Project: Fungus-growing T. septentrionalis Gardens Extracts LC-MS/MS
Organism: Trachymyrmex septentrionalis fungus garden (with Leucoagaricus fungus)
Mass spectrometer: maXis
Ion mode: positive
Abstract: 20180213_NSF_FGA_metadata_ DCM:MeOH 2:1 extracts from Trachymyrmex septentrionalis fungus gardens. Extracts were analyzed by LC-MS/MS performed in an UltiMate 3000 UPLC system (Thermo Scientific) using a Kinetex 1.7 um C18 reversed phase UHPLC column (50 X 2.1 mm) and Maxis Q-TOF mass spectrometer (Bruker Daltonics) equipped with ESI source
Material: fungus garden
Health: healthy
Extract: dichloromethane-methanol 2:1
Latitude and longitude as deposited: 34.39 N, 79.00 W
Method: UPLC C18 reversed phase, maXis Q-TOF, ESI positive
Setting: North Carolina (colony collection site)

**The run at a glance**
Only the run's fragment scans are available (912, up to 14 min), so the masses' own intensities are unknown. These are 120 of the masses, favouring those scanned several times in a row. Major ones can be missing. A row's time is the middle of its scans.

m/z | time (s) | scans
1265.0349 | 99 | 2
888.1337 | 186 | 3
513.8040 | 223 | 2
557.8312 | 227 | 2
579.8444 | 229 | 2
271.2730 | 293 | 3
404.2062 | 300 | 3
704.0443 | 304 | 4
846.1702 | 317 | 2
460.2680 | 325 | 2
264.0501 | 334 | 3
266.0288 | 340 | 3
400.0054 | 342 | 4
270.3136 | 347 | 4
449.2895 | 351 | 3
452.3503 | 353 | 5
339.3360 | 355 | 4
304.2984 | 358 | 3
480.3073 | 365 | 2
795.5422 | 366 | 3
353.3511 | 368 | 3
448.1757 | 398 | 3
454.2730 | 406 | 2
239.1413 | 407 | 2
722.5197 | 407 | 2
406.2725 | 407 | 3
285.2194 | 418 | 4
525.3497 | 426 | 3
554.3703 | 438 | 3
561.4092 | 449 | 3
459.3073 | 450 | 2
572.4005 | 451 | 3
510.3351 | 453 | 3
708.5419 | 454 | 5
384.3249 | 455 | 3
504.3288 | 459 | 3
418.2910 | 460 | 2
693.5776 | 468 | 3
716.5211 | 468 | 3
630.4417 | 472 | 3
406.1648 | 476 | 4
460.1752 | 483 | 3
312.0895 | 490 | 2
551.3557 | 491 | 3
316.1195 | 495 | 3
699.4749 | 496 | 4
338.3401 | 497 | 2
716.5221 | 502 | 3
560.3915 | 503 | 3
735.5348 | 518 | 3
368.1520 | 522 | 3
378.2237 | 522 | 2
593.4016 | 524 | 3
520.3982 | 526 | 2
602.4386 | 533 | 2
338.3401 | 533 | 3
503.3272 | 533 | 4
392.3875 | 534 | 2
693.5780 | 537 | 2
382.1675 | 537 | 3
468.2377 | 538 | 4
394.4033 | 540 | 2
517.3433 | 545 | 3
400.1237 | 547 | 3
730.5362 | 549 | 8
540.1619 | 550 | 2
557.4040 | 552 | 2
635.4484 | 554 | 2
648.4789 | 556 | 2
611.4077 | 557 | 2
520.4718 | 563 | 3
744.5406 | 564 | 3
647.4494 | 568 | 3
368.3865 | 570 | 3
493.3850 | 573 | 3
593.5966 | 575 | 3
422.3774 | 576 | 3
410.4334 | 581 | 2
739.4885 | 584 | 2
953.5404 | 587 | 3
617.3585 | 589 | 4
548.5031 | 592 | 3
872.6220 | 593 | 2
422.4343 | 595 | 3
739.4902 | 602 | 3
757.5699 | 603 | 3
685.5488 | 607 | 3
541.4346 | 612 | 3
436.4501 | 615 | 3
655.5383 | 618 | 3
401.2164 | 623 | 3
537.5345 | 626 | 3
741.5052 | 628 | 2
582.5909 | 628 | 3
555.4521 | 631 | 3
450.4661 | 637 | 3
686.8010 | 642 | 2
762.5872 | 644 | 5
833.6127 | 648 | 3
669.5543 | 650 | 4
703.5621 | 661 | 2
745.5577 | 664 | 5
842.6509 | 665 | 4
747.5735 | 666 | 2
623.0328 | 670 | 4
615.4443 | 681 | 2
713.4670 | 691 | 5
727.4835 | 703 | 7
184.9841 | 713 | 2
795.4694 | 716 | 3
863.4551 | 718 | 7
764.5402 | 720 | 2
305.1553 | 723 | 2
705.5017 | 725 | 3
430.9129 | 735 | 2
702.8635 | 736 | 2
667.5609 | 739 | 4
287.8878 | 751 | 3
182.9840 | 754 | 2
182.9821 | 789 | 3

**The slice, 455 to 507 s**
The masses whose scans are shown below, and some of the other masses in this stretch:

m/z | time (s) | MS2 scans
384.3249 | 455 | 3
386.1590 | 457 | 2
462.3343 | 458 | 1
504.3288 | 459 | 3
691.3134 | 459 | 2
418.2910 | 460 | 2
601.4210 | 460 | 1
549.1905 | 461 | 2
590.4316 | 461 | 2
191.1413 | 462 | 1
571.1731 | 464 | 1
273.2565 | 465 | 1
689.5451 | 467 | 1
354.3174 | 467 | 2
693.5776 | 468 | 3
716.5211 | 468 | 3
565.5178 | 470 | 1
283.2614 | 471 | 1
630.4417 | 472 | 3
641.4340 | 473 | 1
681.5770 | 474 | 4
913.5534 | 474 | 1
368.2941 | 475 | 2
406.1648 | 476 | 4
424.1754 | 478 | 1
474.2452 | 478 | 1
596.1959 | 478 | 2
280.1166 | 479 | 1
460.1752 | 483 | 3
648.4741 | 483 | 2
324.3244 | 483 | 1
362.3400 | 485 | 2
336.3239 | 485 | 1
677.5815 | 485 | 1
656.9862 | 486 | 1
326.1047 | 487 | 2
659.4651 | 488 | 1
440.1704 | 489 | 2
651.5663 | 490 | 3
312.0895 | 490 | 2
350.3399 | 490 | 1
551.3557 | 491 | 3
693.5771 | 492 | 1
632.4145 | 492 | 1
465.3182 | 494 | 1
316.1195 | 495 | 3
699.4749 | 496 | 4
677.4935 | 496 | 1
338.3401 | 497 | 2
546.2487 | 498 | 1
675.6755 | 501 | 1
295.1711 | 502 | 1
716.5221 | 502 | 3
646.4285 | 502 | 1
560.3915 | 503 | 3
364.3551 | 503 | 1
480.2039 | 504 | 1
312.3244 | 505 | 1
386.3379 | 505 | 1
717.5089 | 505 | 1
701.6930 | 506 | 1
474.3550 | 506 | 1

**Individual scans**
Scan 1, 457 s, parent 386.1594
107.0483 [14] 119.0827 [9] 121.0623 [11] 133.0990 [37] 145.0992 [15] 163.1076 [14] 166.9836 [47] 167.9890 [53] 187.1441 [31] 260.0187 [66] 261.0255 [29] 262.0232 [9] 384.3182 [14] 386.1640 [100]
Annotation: No formula scored well. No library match.

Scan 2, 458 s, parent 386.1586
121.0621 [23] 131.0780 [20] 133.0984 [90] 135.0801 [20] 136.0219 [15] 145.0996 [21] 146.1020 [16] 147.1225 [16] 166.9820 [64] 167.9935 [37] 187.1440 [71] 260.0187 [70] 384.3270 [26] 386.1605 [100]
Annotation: No formula scored well. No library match.

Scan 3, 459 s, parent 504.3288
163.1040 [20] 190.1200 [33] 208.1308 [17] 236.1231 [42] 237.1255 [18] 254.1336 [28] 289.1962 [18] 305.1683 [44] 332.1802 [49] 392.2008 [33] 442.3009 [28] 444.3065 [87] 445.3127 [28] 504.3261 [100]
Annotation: The ion is C27H47NNaO6+. A better scan would help confirm this.

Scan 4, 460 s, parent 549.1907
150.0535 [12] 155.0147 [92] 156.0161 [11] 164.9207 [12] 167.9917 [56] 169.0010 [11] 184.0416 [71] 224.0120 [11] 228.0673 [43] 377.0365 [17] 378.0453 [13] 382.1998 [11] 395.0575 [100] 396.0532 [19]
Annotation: C27H37N2O4S3+; most likely C27H36N2O4S3 as [M+H]+. No structure assigned. Estimated probability 0.75.
Annotated peaks: 169.0010 = C7H7NS2+•; 184.0416 = C8H10NO2S+; 377.0365 = C18H17O3S3+ (C9H20N2O lost); 382.1998 = C21H34O2S2+•; 395.0575 = C17H19N2O3S3+ (C10H18O lost); 396.0532 = C18H20O4S3+•

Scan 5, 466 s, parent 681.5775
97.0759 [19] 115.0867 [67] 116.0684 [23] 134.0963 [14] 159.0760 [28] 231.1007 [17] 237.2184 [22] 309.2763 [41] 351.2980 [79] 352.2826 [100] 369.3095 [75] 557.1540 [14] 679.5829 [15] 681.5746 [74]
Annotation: Tentative composition C40H77N2O6+. Estimated probability 0.74. Likely class: Carboxylic acids and derivatives.
Annotated peaks: 97.0759 = C5H9N2+; 115.0867 = C5H11N2O+; 134.0963 = C9H12N+; 159.0760 = C6H11N2O3+; 231.1007 = C14H15O3+; 352.2826 = C21H38NO3+; 369.3095 = C21H41N2O3+; 681.5746 = precursor

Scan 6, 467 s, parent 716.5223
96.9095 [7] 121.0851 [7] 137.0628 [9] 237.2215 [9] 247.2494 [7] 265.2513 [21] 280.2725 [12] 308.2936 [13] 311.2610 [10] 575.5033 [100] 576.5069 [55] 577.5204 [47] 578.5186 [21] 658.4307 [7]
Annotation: Level 3: PE 34:2 | C39H74NO8P | [M+H]+. Sum composition; the individual chains are not resolved.
Annotated peaks: 121.0851 = C5H13O3+; 237.2215 = C16H29O+; 265.2513 = C18H33O+; 308.2936 = C20H38NO+; 575.5033 = C37H67O4+ (C2H8NO4P lost); 577.5204 = C37H69O4+ (C2H6NO4P lost)

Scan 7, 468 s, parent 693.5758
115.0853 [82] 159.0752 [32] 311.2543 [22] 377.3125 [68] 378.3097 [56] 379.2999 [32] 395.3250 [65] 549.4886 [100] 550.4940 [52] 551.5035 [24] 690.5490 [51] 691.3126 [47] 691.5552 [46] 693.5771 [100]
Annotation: No formula scored well. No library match.

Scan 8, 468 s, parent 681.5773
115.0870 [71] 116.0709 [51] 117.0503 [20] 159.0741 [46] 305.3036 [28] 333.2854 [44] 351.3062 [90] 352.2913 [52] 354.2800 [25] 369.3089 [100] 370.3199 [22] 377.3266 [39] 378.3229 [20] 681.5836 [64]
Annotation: Tentative composition C40H77N2O6+. Estimated probability 0.81.
Annotated peaks: 115.0870 = C5H11N2O+; 116.0709 = C5H10NO2+; 351.3062 = C26H39+; 354.2800 = C24H36NO+; 369.3089 = C21H41N2O3+; 377.3266 = C21H45O5+; 378.3229 = C20H44NO5+; 681.5836 = precursor
Chance of each structure for C40H76N2O6 [M+H]+: CCCCCCCCCCCCCC(CC(=O)NC(CCCN)C(=O)O)OC(=O)C(O)CCCCCCCCC1CC1CCCCCC: 38%; CCCCCCCCCCCCCC(CC(=O)NC(CCCN)C(=O)O)OC(=O)CC(O)CCCCCCCC1CC1CCCCCC: 17%; other: 45%

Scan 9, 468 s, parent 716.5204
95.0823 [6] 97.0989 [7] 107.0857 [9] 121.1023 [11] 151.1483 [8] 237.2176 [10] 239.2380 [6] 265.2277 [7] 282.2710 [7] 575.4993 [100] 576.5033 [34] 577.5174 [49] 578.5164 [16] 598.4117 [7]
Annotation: Level 3: PE 34:2 | C39H74NO8P | [M+H]+. Sum composition; the individual chains are not resolved.
Annotated peaks: 107.0857 = C8H11+; 121.1023 = C9H13+; 151.1483 = C11H19+; 239.2380 = C16H31O+; 577.5174 = C37H69O4+ (C2H6NO4P lost); 578.5164 = C36H68NO4+ (C3H7O4P lost)

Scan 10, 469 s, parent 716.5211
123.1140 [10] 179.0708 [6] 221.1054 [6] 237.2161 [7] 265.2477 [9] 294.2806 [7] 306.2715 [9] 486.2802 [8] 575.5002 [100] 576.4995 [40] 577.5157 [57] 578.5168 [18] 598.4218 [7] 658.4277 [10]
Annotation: [M+H]+ of PE 34:2, C39H74NO8P (rule-based lipid annotation).
Annotated peaks: 179.0708 = C10H11O3+; 294.2806 = C19H36NO+; 575.5002 = C37H67O4+ (C2H8NO4P lost); 576.4995 = C36H66NO4+ (C3H9O4P lost); 598.4218 = C33H61NO6P+ (C6H14O2 lost)

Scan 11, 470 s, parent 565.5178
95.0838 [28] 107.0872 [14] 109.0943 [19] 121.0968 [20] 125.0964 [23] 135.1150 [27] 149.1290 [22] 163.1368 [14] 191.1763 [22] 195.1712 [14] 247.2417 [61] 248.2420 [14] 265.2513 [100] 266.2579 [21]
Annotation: The ion is C36H69O4+. Some main peaks are unassigned, so the spectrum may be mixed.

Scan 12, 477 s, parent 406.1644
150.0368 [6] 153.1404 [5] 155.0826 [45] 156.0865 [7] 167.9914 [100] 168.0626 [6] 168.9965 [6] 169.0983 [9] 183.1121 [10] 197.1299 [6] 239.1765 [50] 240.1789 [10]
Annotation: Tentative formulas, best first: C16H28N3O7S+ 0.09. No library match.

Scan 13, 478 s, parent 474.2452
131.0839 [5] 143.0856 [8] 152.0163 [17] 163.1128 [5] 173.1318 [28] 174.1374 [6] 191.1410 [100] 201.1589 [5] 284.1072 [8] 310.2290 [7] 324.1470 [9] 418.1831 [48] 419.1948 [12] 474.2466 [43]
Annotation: Losses from the precursor: C4H8 to 418.1831. Small ions: 143.0856 C11H11+. No formula scored well. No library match.

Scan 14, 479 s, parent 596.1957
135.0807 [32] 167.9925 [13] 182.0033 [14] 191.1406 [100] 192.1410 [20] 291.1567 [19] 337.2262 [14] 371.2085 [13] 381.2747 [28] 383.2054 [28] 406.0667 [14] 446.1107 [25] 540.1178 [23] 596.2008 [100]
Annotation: No formula scored well. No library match.

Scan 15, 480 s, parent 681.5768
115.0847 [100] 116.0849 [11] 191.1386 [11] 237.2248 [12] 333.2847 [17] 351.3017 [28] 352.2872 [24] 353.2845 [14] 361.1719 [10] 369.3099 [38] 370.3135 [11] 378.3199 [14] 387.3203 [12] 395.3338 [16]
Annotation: C40H77N2O6+; most likely C40H76N2O6 as [M+H]+. No structure assigned.

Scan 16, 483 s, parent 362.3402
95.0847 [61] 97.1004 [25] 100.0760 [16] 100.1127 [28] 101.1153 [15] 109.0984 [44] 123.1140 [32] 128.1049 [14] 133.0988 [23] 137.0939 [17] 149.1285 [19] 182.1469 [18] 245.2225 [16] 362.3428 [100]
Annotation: Tentative composition C24H44NO+.

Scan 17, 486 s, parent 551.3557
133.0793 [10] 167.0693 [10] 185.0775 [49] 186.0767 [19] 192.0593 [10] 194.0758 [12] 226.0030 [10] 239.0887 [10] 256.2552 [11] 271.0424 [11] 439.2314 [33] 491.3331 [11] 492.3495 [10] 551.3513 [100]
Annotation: C29H52NaO8+; most likely C29H52O8 as [M+Na]+. No structure assigned. A better scan would help confirm this. Estimated probability 0.74.
Annotated peaks: 185.0775 = C7H14NaO4+; 239.0887 = C10H16NaO5+; 271.0424 = C9H12NaO8+; 439.2314 = C21H36NaO8+ (C8H16 lost); 491.3331 = C27H48NaO6+ (C2H4O2 lost); 551.3513 = precursor

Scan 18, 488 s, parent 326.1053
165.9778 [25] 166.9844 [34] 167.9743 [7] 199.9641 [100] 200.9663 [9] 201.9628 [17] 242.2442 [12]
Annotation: Tentative formulas, best first: C15H20NO5S+ 0.35. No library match.

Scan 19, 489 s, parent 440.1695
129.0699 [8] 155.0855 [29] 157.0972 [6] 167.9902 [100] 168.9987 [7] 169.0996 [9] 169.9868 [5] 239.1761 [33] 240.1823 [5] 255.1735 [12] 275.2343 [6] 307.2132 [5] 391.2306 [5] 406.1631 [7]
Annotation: Small ions: 155.0855 C12H11+, 129.0699 C10H9+. No formula scored well. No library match.

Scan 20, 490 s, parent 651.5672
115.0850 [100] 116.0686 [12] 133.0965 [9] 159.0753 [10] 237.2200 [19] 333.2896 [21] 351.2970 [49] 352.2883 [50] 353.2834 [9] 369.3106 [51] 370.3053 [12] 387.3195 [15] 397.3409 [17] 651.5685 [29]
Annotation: Tentative composition C39H75N2O5+. A better scan would help confirm this. Estimated probability 0.69.
Annotated peaks: 133.0965 = C5H13N2O2+; 159.0753 = C6H11N2O3+; 237.2200 = C16H29O+; 333.2896 = C21H37N2O+; 352.2883 = C24H36N2+•; 353.2834 = C25H37O+; 369.3106 = C21H41N2O3+; 387.3195 = C21H43N2O4+; 397.3409 = C23H45N2O3+; 651.5685 = precursor
Chance of each structure for C39H74N2O5 [M+H]+: CCCCCCCCC=CCCCCCCCC(=O)OC(CCCCCCCCCCCCC)CC(=O)NC(CCCN)C(=O)O (in silico): 6%; CCCCCCCCC=CCCCCCCCC(=O)OC(CCCCCCCC)CCCCCCC(=O)NC(CCCN)C(=O)O: 4%; other: 90%

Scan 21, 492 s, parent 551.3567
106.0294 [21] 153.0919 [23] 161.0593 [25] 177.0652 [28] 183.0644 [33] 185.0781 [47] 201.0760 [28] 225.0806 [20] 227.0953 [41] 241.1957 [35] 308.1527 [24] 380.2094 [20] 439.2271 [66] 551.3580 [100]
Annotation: Tentative composition C29H52NaO8+. A better scan would help confirm this.

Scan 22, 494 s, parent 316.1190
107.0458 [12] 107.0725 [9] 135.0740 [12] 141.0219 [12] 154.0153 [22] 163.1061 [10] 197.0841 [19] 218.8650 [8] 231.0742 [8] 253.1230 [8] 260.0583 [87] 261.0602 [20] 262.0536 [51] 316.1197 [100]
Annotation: Tentatively Bumetrizole, Cc1cc(-n2nc3ccc(Cl)cc3n2)c(O)c(C(C)(C)C)c1 (C17H18ClN3O, [M+H]+). Estimated probability 0.62. Likely class: Azoles.
Annotated peaks: 107.0725 = C7H9N+•; 141.0219 = C6H6ClN2+ (C11H13NO lost); 197.0841 = C10H14ClN2+ (C7H5NO lost); 260.0583 = C13H11ClN3O+ (C4H8 lost); 316.1197 = precursor
Chance of each structure for C17H18ClN3O [M+H]+: Bumetrizole, Cc1cc(-n2nc3ccc(Cl)cc3n2)c(O)c(C(C)(C)C)c1: 62%; other: 38%

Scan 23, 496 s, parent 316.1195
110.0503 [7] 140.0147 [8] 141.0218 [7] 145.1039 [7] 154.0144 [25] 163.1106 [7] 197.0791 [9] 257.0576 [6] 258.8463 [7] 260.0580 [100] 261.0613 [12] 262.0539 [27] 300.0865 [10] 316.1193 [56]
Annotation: Tentatively Bumetrizole, Cc1cc(-n2nc3ccc(Cl)cc3n2)c(O)c(C(C)(C)C)c1 (C17H18ClN3O, [M+H]+). Estimated probability 0.62. Likely class: Azoles.
Annotated peaks: 141.0218 = C6H6ClN2+ (C11H13NO lost); 260.0580 = C13H11ClN3O+ (C4H8 lost); 316.1193 = precursor
Chance of each structure for C17H18ClN3O [M+H]+: Bumetrizole, Cc1cc(-n2nc3ccc(Cl)cc3n2)c(O)c(C(C)(C)C)c1: 62%; other: 38%

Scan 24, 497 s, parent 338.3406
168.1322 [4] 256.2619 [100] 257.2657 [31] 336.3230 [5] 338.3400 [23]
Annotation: Tentatively N-cyclohexylhexadecanamide, CCCCCCCCCCCCCCCC(=O)NC1CCCCC1 or a related isomer (C22H43NO, [M+H]+). A better scan would help confirm this. Estimated probability 0.67.
Annotated peaks: 256.2619 = C16H34NO+ (C6H10 lost); 338.3400 = precursor

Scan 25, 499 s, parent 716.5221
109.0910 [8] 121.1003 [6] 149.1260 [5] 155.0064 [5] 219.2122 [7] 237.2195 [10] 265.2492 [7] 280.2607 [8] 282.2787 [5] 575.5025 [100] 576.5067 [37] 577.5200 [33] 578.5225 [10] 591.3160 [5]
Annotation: [M+H]+ of PE 34:2, C39H74NO8P (rule-based lipid annotation). Sum composition; the individual chains are not resolved.
Annotated peaks: 121.1003 = C9H13+; 219.2122 = C16H27+; 282.2787 = C18H36NO+; 575.5025 = C37H67O4+ (C2H8NO4P lost); 577.5200 = C37H69O4+ (C2H6NO4P lost)

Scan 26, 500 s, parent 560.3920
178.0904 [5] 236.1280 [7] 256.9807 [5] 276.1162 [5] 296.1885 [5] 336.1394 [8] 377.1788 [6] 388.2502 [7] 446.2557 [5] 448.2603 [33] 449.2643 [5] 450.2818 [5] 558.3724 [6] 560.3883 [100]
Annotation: Tentative composition C31H55NNaO6+. A better scan would help confirm this.

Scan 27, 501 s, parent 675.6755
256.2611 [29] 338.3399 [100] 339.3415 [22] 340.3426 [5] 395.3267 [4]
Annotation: Elutes with scan 24, and the two masses fit one molecule, C22H43NO, as [M+H]+ there and [2M+H]+ here. The ion is then C44H87N2O2+.
Annotated peaks: 338.3399 = C22H44NO+

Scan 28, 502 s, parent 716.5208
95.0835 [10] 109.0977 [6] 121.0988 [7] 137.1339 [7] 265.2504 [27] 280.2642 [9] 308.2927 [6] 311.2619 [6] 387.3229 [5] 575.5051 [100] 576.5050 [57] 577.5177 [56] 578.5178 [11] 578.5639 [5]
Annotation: Level 3: PE 34:2 | C39H74NO8P | [M+H]+.
Annotated peaks: 280.2642 = C18H34NO+; 308.2927 = C20H38NO+; 575.5051 = C37H67O4+ (C2H8NO4P lost); 577.5177 = C37H69O4+ (C2H6NO4P lost); 578.5178 = C36H68NO4+ (C3H7O4P lost)

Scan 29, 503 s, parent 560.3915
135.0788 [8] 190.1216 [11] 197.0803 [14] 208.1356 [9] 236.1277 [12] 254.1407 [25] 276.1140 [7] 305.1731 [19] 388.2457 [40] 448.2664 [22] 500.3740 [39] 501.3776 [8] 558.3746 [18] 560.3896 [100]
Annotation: C31H55NNaO6+; most likely C31H55NO6 as [M+Na]+. No structure assigned. Estimated probability 0.80.
Annotated peaks: 135.0788 = C7H12NaO+; 197.0803 = C10H13O4+; 254.1407 = C13H20NO4+; 388.2457 = C21H35NNaO4+ (C10H20O2 lost); 448.2664 = C23H39NNaO6+ (C8H16 lost); 560.3896 = precursor

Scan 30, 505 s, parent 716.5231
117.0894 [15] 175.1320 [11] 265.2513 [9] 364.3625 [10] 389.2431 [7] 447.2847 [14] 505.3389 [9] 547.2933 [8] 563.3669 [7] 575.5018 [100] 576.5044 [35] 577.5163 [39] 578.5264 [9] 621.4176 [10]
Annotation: PE 34:2, C39H74NO8P, [M+H]+; phosphatidylethanolamine by its class-specific fragments.
Annotated peaks: 175.1320 = C9H19O3+; 265.2513 = C18H33O+; 389.2431 = C20H38O5P+; 447.2847 = C23H44O6P+; 563.3669 = C29H56O8P+ (C10H19N lost); 575.5018 = C37H67O4+ (C2H8NO4P lost); 577.5163 = C37H69O4+ (C2H6NO4P lost)

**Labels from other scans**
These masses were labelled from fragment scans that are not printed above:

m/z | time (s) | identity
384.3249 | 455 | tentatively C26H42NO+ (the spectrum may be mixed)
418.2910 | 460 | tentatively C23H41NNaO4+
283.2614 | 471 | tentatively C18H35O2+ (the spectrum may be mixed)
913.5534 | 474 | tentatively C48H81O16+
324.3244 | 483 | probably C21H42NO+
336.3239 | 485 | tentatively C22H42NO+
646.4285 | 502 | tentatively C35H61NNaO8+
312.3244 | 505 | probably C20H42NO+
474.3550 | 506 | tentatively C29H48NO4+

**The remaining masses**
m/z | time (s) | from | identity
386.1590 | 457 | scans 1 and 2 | unknown
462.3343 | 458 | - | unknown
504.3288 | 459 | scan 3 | probably C27H47NNaO6+
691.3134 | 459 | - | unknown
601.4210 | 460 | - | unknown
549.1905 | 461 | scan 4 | probably C27H36N2O4S3 [M+H]+
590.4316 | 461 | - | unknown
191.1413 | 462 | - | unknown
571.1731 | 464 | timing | probably [M+Na]+ of the molecule that gives 549.1905 (C27H36N2O4S3)
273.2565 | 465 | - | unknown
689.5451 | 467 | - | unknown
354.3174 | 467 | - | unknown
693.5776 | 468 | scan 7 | unknown
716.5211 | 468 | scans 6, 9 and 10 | PE 34:2, C39H74NO8P [M+H]+
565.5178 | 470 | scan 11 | probably C36H69O4+ (the spectrum may be mixed)
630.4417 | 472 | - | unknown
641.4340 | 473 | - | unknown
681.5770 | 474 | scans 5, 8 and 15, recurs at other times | probably C40H76N2O6 [M+H]+ (perhaps background, or a peak's tail)
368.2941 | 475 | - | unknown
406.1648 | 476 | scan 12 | unknown
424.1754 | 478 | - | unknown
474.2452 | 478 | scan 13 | unknown
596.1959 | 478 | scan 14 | unknown
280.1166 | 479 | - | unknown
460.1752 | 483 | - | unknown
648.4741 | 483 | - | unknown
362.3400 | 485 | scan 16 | tentatively C24H44NO+
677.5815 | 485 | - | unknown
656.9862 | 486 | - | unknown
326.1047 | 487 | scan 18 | unknown
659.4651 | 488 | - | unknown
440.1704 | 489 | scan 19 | unknown
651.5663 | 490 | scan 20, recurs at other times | tentatively C39H75N2O5+ (perhaps background, or a peak's tail)
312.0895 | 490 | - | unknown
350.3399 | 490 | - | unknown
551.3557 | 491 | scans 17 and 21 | probably C29H52O8 [M+Na]+
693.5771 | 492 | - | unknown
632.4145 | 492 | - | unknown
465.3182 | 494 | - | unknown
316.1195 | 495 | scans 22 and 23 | tentatively Bumetrizole, C17H18ClN3O [M+H]+, usually a lab contaminant
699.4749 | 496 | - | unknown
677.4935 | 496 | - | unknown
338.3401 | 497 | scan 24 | tentatively N-cyclohexylhexadecanamide or an isomer, C22H43NO [M+H]+, usually a lab contaminant
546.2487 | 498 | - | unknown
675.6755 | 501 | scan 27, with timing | probably [2M+H]+ of the molecule that gives 338.3401 (tentatively N-cyclohexylhexadecanamide or an isomer), usually a lab contaminant
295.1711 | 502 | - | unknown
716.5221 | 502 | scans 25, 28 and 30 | PE 34:2, C39H74NO8P [M+H]+
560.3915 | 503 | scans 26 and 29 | probably C31H55NO6 [M+Na]+
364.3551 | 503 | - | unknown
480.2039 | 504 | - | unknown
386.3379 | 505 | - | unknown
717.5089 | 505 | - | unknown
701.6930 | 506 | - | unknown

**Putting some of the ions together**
- At 461 s, 2 masses probably come from one molecule, C27H36N2O4S3: 549.1905 [M+H]+ and 571.1731 [M+Na]+.
- At 497 s, 2 masses probably come from one molecule, tentatively N-cyclohexylhexadecanamide or an isomer (C22H43NO), usually a lab contaminant: 338.3401 [M+H]+ and 675.6755 [2M+H]+.